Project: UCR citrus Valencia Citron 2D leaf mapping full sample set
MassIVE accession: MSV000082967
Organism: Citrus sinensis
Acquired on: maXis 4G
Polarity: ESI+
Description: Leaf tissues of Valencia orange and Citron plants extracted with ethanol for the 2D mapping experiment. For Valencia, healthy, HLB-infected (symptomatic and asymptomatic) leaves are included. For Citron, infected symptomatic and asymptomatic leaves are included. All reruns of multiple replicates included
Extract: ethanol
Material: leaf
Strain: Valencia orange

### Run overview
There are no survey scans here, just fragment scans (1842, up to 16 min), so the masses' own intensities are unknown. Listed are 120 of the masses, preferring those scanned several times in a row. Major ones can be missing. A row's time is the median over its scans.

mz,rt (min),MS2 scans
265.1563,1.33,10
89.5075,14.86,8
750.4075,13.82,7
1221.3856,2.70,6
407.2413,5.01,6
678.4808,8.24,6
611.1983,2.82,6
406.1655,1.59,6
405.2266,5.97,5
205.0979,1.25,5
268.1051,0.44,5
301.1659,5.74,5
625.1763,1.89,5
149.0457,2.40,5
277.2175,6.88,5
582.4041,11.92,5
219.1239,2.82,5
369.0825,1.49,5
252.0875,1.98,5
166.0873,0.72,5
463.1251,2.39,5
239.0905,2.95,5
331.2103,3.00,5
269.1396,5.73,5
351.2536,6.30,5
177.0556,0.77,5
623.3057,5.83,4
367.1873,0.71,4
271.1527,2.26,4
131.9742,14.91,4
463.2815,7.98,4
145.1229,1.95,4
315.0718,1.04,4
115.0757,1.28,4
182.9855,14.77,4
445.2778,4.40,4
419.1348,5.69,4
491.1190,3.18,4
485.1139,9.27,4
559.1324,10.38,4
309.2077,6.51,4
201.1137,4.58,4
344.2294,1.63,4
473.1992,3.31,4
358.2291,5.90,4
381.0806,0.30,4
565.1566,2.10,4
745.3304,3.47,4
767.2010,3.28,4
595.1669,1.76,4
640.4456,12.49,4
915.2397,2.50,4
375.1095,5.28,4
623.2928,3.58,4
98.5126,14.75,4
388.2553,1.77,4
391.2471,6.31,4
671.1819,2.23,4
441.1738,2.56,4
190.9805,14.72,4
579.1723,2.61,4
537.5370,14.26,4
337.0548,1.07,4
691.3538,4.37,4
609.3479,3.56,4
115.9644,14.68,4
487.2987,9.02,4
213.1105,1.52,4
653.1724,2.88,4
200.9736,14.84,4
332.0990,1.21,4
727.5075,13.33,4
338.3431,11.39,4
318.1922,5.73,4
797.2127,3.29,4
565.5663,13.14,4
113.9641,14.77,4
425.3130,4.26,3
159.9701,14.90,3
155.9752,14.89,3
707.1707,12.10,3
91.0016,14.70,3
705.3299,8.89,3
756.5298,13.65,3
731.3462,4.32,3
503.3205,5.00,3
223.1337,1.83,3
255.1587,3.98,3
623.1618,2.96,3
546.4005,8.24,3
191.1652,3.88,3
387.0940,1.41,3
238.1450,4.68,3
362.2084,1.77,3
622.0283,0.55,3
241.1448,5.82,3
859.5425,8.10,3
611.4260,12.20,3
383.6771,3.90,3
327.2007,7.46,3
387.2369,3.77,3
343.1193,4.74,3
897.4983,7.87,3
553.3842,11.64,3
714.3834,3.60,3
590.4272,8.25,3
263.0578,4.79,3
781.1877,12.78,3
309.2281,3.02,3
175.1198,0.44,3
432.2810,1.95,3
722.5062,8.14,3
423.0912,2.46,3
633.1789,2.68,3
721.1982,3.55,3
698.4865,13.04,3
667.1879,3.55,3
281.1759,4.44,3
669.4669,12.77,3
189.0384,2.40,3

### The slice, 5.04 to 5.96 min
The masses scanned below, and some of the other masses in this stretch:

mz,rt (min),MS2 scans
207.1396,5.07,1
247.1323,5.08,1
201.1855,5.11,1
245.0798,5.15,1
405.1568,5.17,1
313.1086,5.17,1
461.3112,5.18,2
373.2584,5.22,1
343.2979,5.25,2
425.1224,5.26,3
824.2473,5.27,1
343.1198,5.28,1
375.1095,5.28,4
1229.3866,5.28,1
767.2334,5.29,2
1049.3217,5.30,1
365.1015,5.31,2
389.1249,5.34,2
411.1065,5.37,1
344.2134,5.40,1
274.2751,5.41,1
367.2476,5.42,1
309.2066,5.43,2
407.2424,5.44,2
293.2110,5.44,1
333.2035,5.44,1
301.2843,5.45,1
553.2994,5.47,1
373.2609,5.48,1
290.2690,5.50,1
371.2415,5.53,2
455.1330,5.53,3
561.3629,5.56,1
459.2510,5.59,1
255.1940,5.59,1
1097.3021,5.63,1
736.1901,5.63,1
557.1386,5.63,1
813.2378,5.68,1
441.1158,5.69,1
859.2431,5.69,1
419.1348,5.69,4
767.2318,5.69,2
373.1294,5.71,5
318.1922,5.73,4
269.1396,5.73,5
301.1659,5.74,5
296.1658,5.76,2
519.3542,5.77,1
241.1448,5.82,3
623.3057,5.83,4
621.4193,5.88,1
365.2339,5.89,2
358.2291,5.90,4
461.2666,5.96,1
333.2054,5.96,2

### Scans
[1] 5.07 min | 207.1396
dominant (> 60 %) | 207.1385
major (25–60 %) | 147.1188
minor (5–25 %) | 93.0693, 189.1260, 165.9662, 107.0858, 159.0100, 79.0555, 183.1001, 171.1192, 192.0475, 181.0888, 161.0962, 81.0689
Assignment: Likely formula C13H18O2 ([M+H]+, ion C13H19O2+).

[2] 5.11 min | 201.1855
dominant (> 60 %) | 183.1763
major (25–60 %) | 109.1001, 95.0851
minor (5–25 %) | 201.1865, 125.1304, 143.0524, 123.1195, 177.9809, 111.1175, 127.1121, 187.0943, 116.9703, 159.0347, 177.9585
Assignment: Composition C12H25O2+; not identified further. Confidence 0.97.
Peak formulas, by exact mass:
  m/z 95.0851 C7H11+
  m/z 111.1175 C8H15+ (C4H10O2 lost)
  m/z 127.1121 C8H15O+ (C4H10O lost)
  m/z 183.1763 C12H23O+ (H2O lost)
  m/z 201.1865 precursor

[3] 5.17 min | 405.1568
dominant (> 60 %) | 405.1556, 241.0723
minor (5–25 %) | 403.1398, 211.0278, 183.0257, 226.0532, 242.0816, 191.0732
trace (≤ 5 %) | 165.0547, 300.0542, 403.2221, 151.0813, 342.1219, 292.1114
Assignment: Best ion formula, uncertain: C21H25O8+. Confidence 0.58.
Ranked candidates for C21H24O8 [M+H]+:
  COc1ccc(C=CC(=O)c2c(O)c(OC)c(OC)c(OC)c2OC)c(OC)c1 0.14
  Citromitin, COc1ccc(C2CC(=O)c3c(OC)c(OC)c(OC)c(OC)c3O2)cc1OC 0.05
  COc1ccc(OC)c(C=CC(=O)c2c(O)c(OC)c(OC)c(OC)c2OC)c1 0.04
  COc1ccc(C=CC(=O)c2c(O)c(OC)c(OC)c(OC)c2OC)cc1OC 0.03
  none of these 0.74
Peak formulas, by exact mass:
  m/z 165.0547 C9H9O3+
  m/z 241.0723 C11H13O6+
  m/z 405.1556 precursor

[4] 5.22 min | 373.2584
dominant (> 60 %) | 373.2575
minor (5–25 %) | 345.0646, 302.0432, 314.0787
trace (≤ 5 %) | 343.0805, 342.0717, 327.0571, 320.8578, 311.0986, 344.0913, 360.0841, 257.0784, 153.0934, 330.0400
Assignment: Best ion formula, uncertain: C18H38NaO6+. Another ion of the same compound would help confirm this.

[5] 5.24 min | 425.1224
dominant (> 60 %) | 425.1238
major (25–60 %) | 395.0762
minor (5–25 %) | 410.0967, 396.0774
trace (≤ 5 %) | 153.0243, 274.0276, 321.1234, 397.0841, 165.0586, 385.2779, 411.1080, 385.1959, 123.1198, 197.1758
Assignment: Likely formula C21H22O8 ([M+Na]+, ion C21H22NaO8+). A better scan would help confirm this. Confidence 0.76.
Ranked candidates for C21H22O8 [M+Na]+:
  Nobiletin, COc1ccc(-c2cc(=O)c3c(OC)c(OC)c(OC)c(OC)c3o2)cc1OC 0.12
  COc1ccc(OC)c(-c2cc(=O)c3c(OC)c(OC)c(OC)c(OC)c3o2)c1 0.05
  Hexamethylquercetagetin, COc1ccc(-c2oc3cc(OC)c(OC)c(OC)c3c(=O)c2OC)cc1OC 0.03
  none of these 0.80
Peak formulas, by exact mass:
  m/z 395.0762 C19H16NaO8+ (C2H6 lost)
  m/z 410.0967 C20H19NaO8+•
  m/z 425.1238 precursor

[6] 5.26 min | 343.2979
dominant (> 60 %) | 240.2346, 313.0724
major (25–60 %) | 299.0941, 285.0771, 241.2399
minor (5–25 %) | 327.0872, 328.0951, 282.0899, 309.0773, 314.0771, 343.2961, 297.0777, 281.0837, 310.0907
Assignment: Composition C19H39N2O3+; not identified further.

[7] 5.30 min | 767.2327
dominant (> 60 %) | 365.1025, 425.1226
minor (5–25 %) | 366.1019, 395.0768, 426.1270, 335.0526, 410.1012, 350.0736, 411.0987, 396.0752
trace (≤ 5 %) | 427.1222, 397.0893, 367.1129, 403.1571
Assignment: Composition C40H40NaO14+; not identified further. Confidence 0.96.
Ranked candidates for C20H20O7 [2M+Na]+:
  Tangeritin, COc1ccc(-c2cc(=O)c3c(OC)c(OC)c(OC)c(OC)c3o2)cc1 0.17
  none of these 0.83
Peak formulas, by exact mass:
  m/z 411.0987 C27H16NaO3+

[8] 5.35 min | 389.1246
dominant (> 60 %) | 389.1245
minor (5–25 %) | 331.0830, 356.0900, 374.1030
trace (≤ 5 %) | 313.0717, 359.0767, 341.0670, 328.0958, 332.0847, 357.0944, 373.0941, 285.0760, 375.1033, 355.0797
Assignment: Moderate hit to Artemetin, COc1ccc(-c2oc3cc(OC)c(OC)c(O)c3c(=O)c2OC)cc1OC; C20H20O8 as [M+H]+. The formula is firmer than the structure. (Phenylpropanoids and polyketides / Flavonoids).
Peak formulas, by exact mass:
  m/z 285.0760 C16H13O5+
  m/z 313.0717 C17H13O6+ (C3H8O2 lost)
  m/z 328.0958 C18H16O6+•
  m/z 331.0830 C17H15O7+ (C3H6O lost)
  m/z 341.0670 C18H13O7+
  m/z 356.0900 C19H16O7+•
  m/z 359.0767 C18H15O8+ (C2H6 lost)
  m/z 373.0941 C19H17O8+ (CH4 lost)
  m/z 374.1030 C19H18O8+•
  m/z 389.1245 precursor

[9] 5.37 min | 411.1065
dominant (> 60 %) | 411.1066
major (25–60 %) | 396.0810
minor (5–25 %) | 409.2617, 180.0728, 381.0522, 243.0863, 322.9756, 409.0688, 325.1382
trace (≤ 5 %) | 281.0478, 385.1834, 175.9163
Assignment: Appears at about the same time as scan 8, and the two masses fit one molecule, C20H20O8, as [M+H]+ there and [M+Na]+ here. The ion is then C20H20NaO8+.

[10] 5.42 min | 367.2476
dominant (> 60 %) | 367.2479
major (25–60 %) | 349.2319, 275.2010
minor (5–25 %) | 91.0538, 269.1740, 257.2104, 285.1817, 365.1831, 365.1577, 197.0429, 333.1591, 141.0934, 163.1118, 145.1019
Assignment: Best ion formula, uncertain: C21H35O5+.

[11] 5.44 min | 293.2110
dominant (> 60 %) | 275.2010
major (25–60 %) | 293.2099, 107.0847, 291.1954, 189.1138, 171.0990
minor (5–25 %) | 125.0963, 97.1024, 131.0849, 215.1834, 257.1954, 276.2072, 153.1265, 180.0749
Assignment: Composition C18H29O3+; not identified further.

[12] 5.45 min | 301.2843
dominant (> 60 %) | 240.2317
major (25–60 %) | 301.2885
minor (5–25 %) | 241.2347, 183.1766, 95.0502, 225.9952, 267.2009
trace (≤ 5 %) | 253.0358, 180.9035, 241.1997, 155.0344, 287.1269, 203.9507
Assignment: Likely formula C17H36N2O2 ([M+H]+, ion C17H37N2O2+). A better scan would help confirm this. Confidence 0.89.
Ranked candidates for C17H36N2O2 [M+H]+:
  lauramidopropyl dimethylamine oxide, CCCCCCCCCCCC(=O)NCCC[N+](C)(C)[O-] 0.45
  none of these 0.55
Peak formulas, by exact mass:
  m/z 95.0502 C6H7O+
  m/z 240.2317 C15H30NO+ (C2H7NO lost)
  m/z 301.2885 precursor

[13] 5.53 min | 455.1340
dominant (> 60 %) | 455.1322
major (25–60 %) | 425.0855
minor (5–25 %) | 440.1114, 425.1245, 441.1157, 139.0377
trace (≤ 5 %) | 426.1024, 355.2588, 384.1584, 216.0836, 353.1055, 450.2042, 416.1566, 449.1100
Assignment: Likely formula C22H24O9 ([M+Na]+, ion C22H24NaO9+). A better scan would help confirm this. Confidence 0.79.
Peak formulas, by exact mass:
  m/z 139.0377 C5H8NaO3+
  m/z 353.1055 C20H17O6+
  m/z 425.0855 C20H18NaO9+ (C2H6 lost)
  m/z 425.1245 C21H22NaO8+ (CH2O lost)
  m/z 440.1114 C21H21NaO9+•
  m/z 455.1322 precursor

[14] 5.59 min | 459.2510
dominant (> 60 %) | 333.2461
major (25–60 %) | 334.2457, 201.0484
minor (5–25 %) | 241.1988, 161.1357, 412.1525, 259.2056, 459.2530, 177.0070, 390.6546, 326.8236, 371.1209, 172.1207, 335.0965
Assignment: Unassigned.

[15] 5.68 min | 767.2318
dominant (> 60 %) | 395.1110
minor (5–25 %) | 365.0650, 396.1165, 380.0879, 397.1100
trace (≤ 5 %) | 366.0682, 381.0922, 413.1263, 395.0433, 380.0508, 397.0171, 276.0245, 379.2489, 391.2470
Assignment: Composition C40H40NaO14+; not identified further. Confidence 1.00.

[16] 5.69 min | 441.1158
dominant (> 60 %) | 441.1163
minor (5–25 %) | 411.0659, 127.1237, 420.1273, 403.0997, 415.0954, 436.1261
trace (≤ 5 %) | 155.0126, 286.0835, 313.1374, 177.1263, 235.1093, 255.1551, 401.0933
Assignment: Best ion formula, uncertain: C21H22NaO9+. Another ion of the same compound would help confirm this.

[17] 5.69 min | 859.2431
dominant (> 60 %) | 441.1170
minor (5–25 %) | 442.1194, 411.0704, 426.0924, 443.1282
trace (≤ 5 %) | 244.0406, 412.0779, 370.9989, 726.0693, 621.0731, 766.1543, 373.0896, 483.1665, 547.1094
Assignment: Composition C42H44NaO18+; not identified further. Confidence 0.95.

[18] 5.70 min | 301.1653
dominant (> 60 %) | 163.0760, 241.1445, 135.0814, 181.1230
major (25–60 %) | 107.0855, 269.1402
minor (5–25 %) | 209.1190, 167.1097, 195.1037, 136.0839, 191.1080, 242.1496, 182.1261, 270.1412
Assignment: Likely formula C15H24O6 ([M+H]+, ion C15H25O6+). Confidence 0.97.
Peak formulas, by exact mass:
  m/z 107.0855 C8H11+
  m/z 135.0814 C9H11O+
  m/z 163.0760 C10H11O2+
  m/z 181.1230 C11H17O2+
  m/z 191.1080 C12H15O2+
  m/z 195.1037 C11H15O3+
  m/z 209.1190 C12H17O3+ (C3H8O3 lost)
  m/z 241.1445 C13H21O4+ (C2H4O2 lost)
  m/z 269.1402 C14H21O5+ (CH4O lost)

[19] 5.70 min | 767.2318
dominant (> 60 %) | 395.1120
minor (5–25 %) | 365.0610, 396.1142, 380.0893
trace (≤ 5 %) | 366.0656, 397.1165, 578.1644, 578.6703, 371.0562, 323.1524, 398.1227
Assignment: Composition C40H40NaO14+; not identified further. Confidence 1.00. Class: Flavonoids.

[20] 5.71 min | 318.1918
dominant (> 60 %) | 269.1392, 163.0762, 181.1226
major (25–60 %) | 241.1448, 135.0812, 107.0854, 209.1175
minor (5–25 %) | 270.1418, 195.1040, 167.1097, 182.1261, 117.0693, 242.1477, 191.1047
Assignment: Comes out with scan 18, and together they fit one molecule, C15H24O6, as [M+H]+ there and [M+NH4]+ here. That would make the ion C15H28NO6+.
Peak formulas, by exact mass:
  m/z 107.0854 C8H11+
  m/z 117.0693 C9H9+
  m/z 135.0812 C9H11O+
  m/z 163.0762 C10H11O2+
  m/z 181.1226 C11H17O2+
  m/z 209.1175 C12H17O3+
  m/z 241.1448 C13H21O4+ (C2H7NO2 lost)
  m/z 269.1392 C14H21O5+

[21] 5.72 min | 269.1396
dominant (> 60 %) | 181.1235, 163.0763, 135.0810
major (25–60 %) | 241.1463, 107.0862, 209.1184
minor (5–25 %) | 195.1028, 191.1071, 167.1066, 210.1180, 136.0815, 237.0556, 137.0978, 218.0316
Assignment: Composition C14H21O5+; not identified further. Confidence 1.00.
Peak formulas, by exact mass:
  m/z 107.0862 C8H11+
  m/z 135.0810 C9H11O+
  m/z 137.0978 C9H13O+
  m/z 163.0763 C10H11O2+
  m/z 167.1066 C10H15O2+
  m/z 181.1235 C11H17O2+ (C3H4O3 lost)
  m/z 191.1071 C12H15O2+ (C2H6O3 lost)
  m/z 195.1028 C11H15O3+ (C3H6O2 lost)
  m/z 209.1184 C12H17O3+ (C2H4O2 lost)

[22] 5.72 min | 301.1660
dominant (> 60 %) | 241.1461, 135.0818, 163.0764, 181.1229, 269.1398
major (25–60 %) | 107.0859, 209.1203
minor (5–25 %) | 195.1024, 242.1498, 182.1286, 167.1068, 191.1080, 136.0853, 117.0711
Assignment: Likely formula C15H24O6 ([M+H]+, ion C15H25O6+). Confidence 0.97.
Peak formulas, by exact mass:
  m/z 107.0859 C8H11+
  m/z 117.0711 C9H9+
  m/z 135.0818 C9H11O+
  m/z 163.0764 C10H11O2+
  m/z 167.1068 C10H15O2+
  m/z 181.1229 C11H17O2+
  m/z 191.1080 C12H15O2+
  m/z 195.1024 C11H15O3+
  m/z 241.1461 C13H21O4+ (C2H4O2 lost)
  m/z 269.1398 C14H21O5+ (CH4O lost)

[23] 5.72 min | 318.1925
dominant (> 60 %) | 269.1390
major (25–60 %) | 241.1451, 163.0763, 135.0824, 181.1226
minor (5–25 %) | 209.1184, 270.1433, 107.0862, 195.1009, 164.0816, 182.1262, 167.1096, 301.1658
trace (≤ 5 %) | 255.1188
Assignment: Elutes with scan 18, and together they fit one molecule, C15H24O6, as [M+H]+ there and [M+NH4]+ here. The ion is then C15H28NO6+.
Peak formulas, by exact mass:
  m/z 107.0862 C8H11+
  m/z 163.0763 C10H11O2+
  m/z 181.1226 C11H17O2+
  m/z 209.1184 C12H17O3+
  m/z 241.1451 C13H21O4+ (C2H7NO2 lost)
  m/z 269.1390 C14H21O5+
  m/z 301.1658 C15H25O6+ (NH3 lost)

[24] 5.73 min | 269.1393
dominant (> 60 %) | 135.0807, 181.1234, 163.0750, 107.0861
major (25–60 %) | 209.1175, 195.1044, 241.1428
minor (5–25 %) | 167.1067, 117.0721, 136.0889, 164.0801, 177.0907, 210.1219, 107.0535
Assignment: Composition C14H21O5+; not identified further. Confidence 1.00.
Peak formulas, by exact mass:
  m/z 107.0861 C8H11+
  m/z 135.0807 C9H11O+
  m/z 136.0889 C9H12O+•
  m/z 163.0750 C10H11O2+
  m/z 167.1067 C10H15O2+
  m/z 177.0907 C11H13O2+ (C3H8O3 lost)
  m/z 181.1234 C11H17O2+ (C3H4O3 lost)
  m/z 209.1175 C12H17O3+ (C2H4O2 lost)
  m/z 241.1428 C13H21O4+ (CO lost)

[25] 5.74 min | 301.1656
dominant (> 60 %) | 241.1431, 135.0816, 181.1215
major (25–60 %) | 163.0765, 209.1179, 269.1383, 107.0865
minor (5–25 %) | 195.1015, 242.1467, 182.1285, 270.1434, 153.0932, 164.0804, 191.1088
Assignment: Likely formula C15H24O6 ([M+H]+, ion C15H25O6+). Confidence 0.96.
Peak formulas, by exact mass:
  m/z 107.0865 C8H11+
  m/z 135.0816 C9H11O+
  m/z 163.0765 C10H11O2+
  m/z 191.1088 C12H15O2+
  m/z 195.1015 C11H15O3+
  m/z 209.1179 C12H17O3+ (C3H8O3 lost)
  m/z 241.1431 C13H21O4+ (C2H4O2 lost)
  m/z 269.1383 C14H21O5+ (CH4O lost)

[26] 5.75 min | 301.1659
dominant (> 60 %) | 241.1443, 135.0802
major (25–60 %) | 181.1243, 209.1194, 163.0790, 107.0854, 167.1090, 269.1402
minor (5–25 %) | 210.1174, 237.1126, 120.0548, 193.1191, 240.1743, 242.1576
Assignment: Likely formula C15H24O6 ([M+H]+, ion C15H25O6+). Confidence 0.93.
Peak formulas, by exact mass:
  m/z 107.0854 C8H11+
  m/z 135.0802 C9H11O+
  m/z 181.1243 C11H17O2+
  m/z 209.1194 C12H17O3+ (C3H8O3 lost)
  m/z 237.1126 C13H17O4+
  m/z 241.1443 C13H21O4+ (C2H4O2 lost)
  m/z 269.1402 C14H21O5+ (CH4O lost)

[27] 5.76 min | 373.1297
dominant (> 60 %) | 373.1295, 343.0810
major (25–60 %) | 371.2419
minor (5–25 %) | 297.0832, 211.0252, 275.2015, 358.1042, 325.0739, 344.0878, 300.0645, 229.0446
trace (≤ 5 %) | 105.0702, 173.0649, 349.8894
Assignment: [M+H]+ of C20H20O7; a weak lead is Tangeritin, COc1ccc(-c2cc(=O)c3c(OC)c(OC)c(OC)c(OC)c3o2)cc1 or something close to it. Confidence 0.56. Class: Flavonoids.
Ranked candidates for C20H20O7 [M+H]+:
  Tangeritin, COc1ccc(-c2cc(=O)c3c(OC)c(OC)c(OC)c(OC)c3o2)cc1 0.26
  Auranetin, COc1ccc(-c2oc3c(OC)c(OC)c(OC)cc3c(=O)c2OC)cc1 0.04
  5,6,7,8-tetramethoxy-2-(2-methoxyphenyl)chromen-4-one, COc1ccccc1-c1cc(=O)c2c(OC)c(OC)c(OC)c(OC)c2o1 0.03
  none of these 0.67
Peak formulas, by exact mass:
  m/z 105.0702 C8H9+
  m/z 211.0252 C9H7O6+
  m/z 325.0739 C18H13O6+
  m/z 343.0810 C18H15O7+ (C2H6 lost)
  m/z 358.1042 C19H18O7+•
  m/z 373.1295 precursor

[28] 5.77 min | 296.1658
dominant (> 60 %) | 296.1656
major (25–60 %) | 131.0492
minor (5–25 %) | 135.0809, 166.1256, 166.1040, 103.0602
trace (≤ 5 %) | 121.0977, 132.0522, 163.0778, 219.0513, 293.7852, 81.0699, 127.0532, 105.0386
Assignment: Composition C19H22NO2+; not identified further. A better scan would help confirm this. Confidence 0.95.
Peak formulas, by exact mass:
  m/z 81.0699 C6H9+
  m/z 131.0492 C9H7O+
  m/z 135.0809 C9H11O+
  m/z 296.1656 precursor

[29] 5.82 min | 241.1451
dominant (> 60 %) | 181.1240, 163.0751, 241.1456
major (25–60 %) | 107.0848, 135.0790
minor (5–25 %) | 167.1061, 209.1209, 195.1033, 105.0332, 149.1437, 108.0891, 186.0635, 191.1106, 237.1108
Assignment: Best ion formula, uncertain: C13H21O4+. A better scan would help confirm this. Confidence 0.80.
Peak formulas, by exact mass:
  m/z 105.0332 C7H5O+
  m/z 163.0751 C10H11O2+
  m/z 167.1061 C10H15O2+ (C3H6O2 lost)
  m/z 181.1240 C11H17O2+ (C2H4O2 lost)
  m/z 195.1033 C11H15O3+ (C2H6O lost)
  m/z 241.1456 precursor

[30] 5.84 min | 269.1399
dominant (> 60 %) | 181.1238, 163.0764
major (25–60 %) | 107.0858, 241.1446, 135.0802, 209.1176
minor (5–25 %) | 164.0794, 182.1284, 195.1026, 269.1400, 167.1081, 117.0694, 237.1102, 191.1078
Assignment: Composition C14H21O5+; not identified further. Confidence 1.00.
Peak formulas, by exact mass:
  m/z 107.0858 C8H11+
  m/z 117.0694 C9H9+
  m/z 135.0802 C9H11O+
  m/z 163.0764 C10H11O2+
  m/z 167.1081 C10H15O2+
  m/z 181.1238 C11H17O2+ (C3H4O3 lost)
  m/z 191.1078 C12H15O2+ (C2H6O3 lost)
  m/z 195.1026 C11H15O3+ (C3H6O2 lost)
  m/z 209.1176 C12H17O3+ (C2H4O2 lost)
  m/z 241.1446 C13H21O4+ (CO lost)
  m/z 269.1400 precursor

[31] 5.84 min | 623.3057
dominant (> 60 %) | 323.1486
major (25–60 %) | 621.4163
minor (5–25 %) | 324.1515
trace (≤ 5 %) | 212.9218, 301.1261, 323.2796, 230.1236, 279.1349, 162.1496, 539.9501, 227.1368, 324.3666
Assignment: Best ion formula, uncertain: C30H48NaO12+. Confidence 0.52.

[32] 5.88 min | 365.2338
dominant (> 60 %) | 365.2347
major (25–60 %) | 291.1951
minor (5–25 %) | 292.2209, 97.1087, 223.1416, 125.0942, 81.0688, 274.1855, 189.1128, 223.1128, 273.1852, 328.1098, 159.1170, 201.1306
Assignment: Best ion formula, uncertain: C21H33O5+.

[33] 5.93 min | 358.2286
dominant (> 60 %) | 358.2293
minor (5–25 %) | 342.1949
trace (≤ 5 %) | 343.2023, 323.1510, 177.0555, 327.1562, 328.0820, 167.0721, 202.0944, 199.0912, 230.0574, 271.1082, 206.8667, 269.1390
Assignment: Best ion formula, uncertain: C24H28N3+. A better scan would help confirm this.

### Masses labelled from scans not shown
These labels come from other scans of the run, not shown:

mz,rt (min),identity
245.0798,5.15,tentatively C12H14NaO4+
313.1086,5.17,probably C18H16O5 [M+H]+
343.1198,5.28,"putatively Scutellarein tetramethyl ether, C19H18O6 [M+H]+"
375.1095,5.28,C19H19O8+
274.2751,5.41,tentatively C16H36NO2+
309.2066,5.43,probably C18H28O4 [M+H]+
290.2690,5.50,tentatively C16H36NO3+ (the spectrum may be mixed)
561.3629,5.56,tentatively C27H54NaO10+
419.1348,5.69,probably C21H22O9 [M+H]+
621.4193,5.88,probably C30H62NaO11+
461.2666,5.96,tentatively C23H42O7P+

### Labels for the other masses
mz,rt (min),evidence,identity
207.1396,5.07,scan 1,probably C13H18O2 [M+H]+
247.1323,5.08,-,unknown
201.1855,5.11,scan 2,C12H25O2+
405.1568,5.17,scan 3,tentatively C21H25O8+
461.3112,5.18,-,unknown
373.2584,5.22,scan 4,tentatively C18H38NaO6+
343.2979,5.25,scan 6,probably C19H39N2O3+
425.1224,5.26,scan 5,probably C21H22O8 [M+Na]+
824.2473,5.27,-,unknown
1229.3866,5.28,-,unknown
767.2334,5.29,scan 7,C40H40NaO14+
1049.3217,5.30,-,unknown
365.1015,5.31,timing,probably [M+Na]+ of the molecule that gives 343.1198 (putatively Scutellarein tetramethyl ether)
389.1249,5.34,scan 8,"tentatively Artemetin or an isomer, C20H20O8 [M+H]+"
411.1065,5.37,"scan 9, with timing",probably [M+Na]+ of the molecule that gives 389.1249 (tentatively Artemetin or an isomer)
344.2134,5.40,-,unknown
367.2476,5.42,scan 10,tentatively C21H35O5+
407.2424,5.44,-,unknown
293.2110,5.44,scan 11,probably C18H29O3+
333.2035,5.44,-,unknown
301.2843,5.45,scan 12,probably C17H36N2O2 [M+H]+
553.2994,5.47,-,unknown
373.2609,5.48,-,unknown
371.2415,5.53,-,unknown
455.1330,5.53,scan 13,probably C22H24O9 [M+Na]+
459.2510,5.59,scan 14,unknown
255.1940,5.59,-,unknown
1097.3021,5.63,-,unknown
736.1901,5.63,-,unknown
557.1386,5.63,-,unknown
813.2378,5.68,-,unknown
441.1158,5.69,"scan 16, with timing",probably [M+Na]+ of the molecule that gives 419.1348 (C21H22O9)
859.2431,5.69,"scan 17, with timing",probably [2M+Na]+ of the molecule that gives 419.1348 (C21H22O9)
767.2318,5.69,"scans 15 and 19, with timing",probably [2M+Na]+ of the molecule that gives 373.1294 (tentatively Tangeritin or an isomer)
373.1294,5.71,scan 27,"tentatively Tangeritin or an isomer, C20H20O7 [M+H]+"
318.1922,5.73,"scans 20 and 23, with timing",probably [M+NH4]+ of the molecule that gives 301.1659 (C15H24O6)
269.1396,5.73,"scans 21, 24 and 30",C14H21O5+
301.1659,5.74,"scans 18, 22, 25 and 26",probably C15H24O6 [M+H]+
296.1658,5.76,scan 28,probably C19H22NO2+
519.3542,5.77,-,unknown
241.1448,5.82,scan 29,tentatively C13H21O4+
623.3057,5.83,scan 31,tentatively C30H48NaO12+
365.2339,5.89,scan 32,tentatively C21H33O5+
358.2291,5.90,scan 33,tentatively C24H28N3+
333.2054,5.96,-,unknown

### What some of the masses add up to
- At 5.28 min, 2 masses probably come from one molecule, putatively Scutellarein tetramethyl ether (C19H18O6): 343.1198 [M+H]+ and 365.1015 [M+Na]+.
- At 5.34 min, 2 masses probably come from one molecule, tentatively Artemetin or an isomer (C20H20O8): 389.1249 [M+H]+ and 411.1065 [M+Na]+.
- At 5.69 min, 3 masses probably come from one molecule, C21H22O9: 419.1348 [M+H]+, 441.1158 [M+Na]+ and 859.2431 [2M+Na]+.
- At 5.71 min, 2 masses probably come from one molecule, tentatively Tangeritin or an isomer (C20H20O7): 373.1294 [M+H]+ and 767.2318 [2M+Na]+.
- At 5.74 min, 2 masses probably come from one molecule, C15H24O6: 301.1659 [M+H]+ and 318.1922 [M+NH4]+.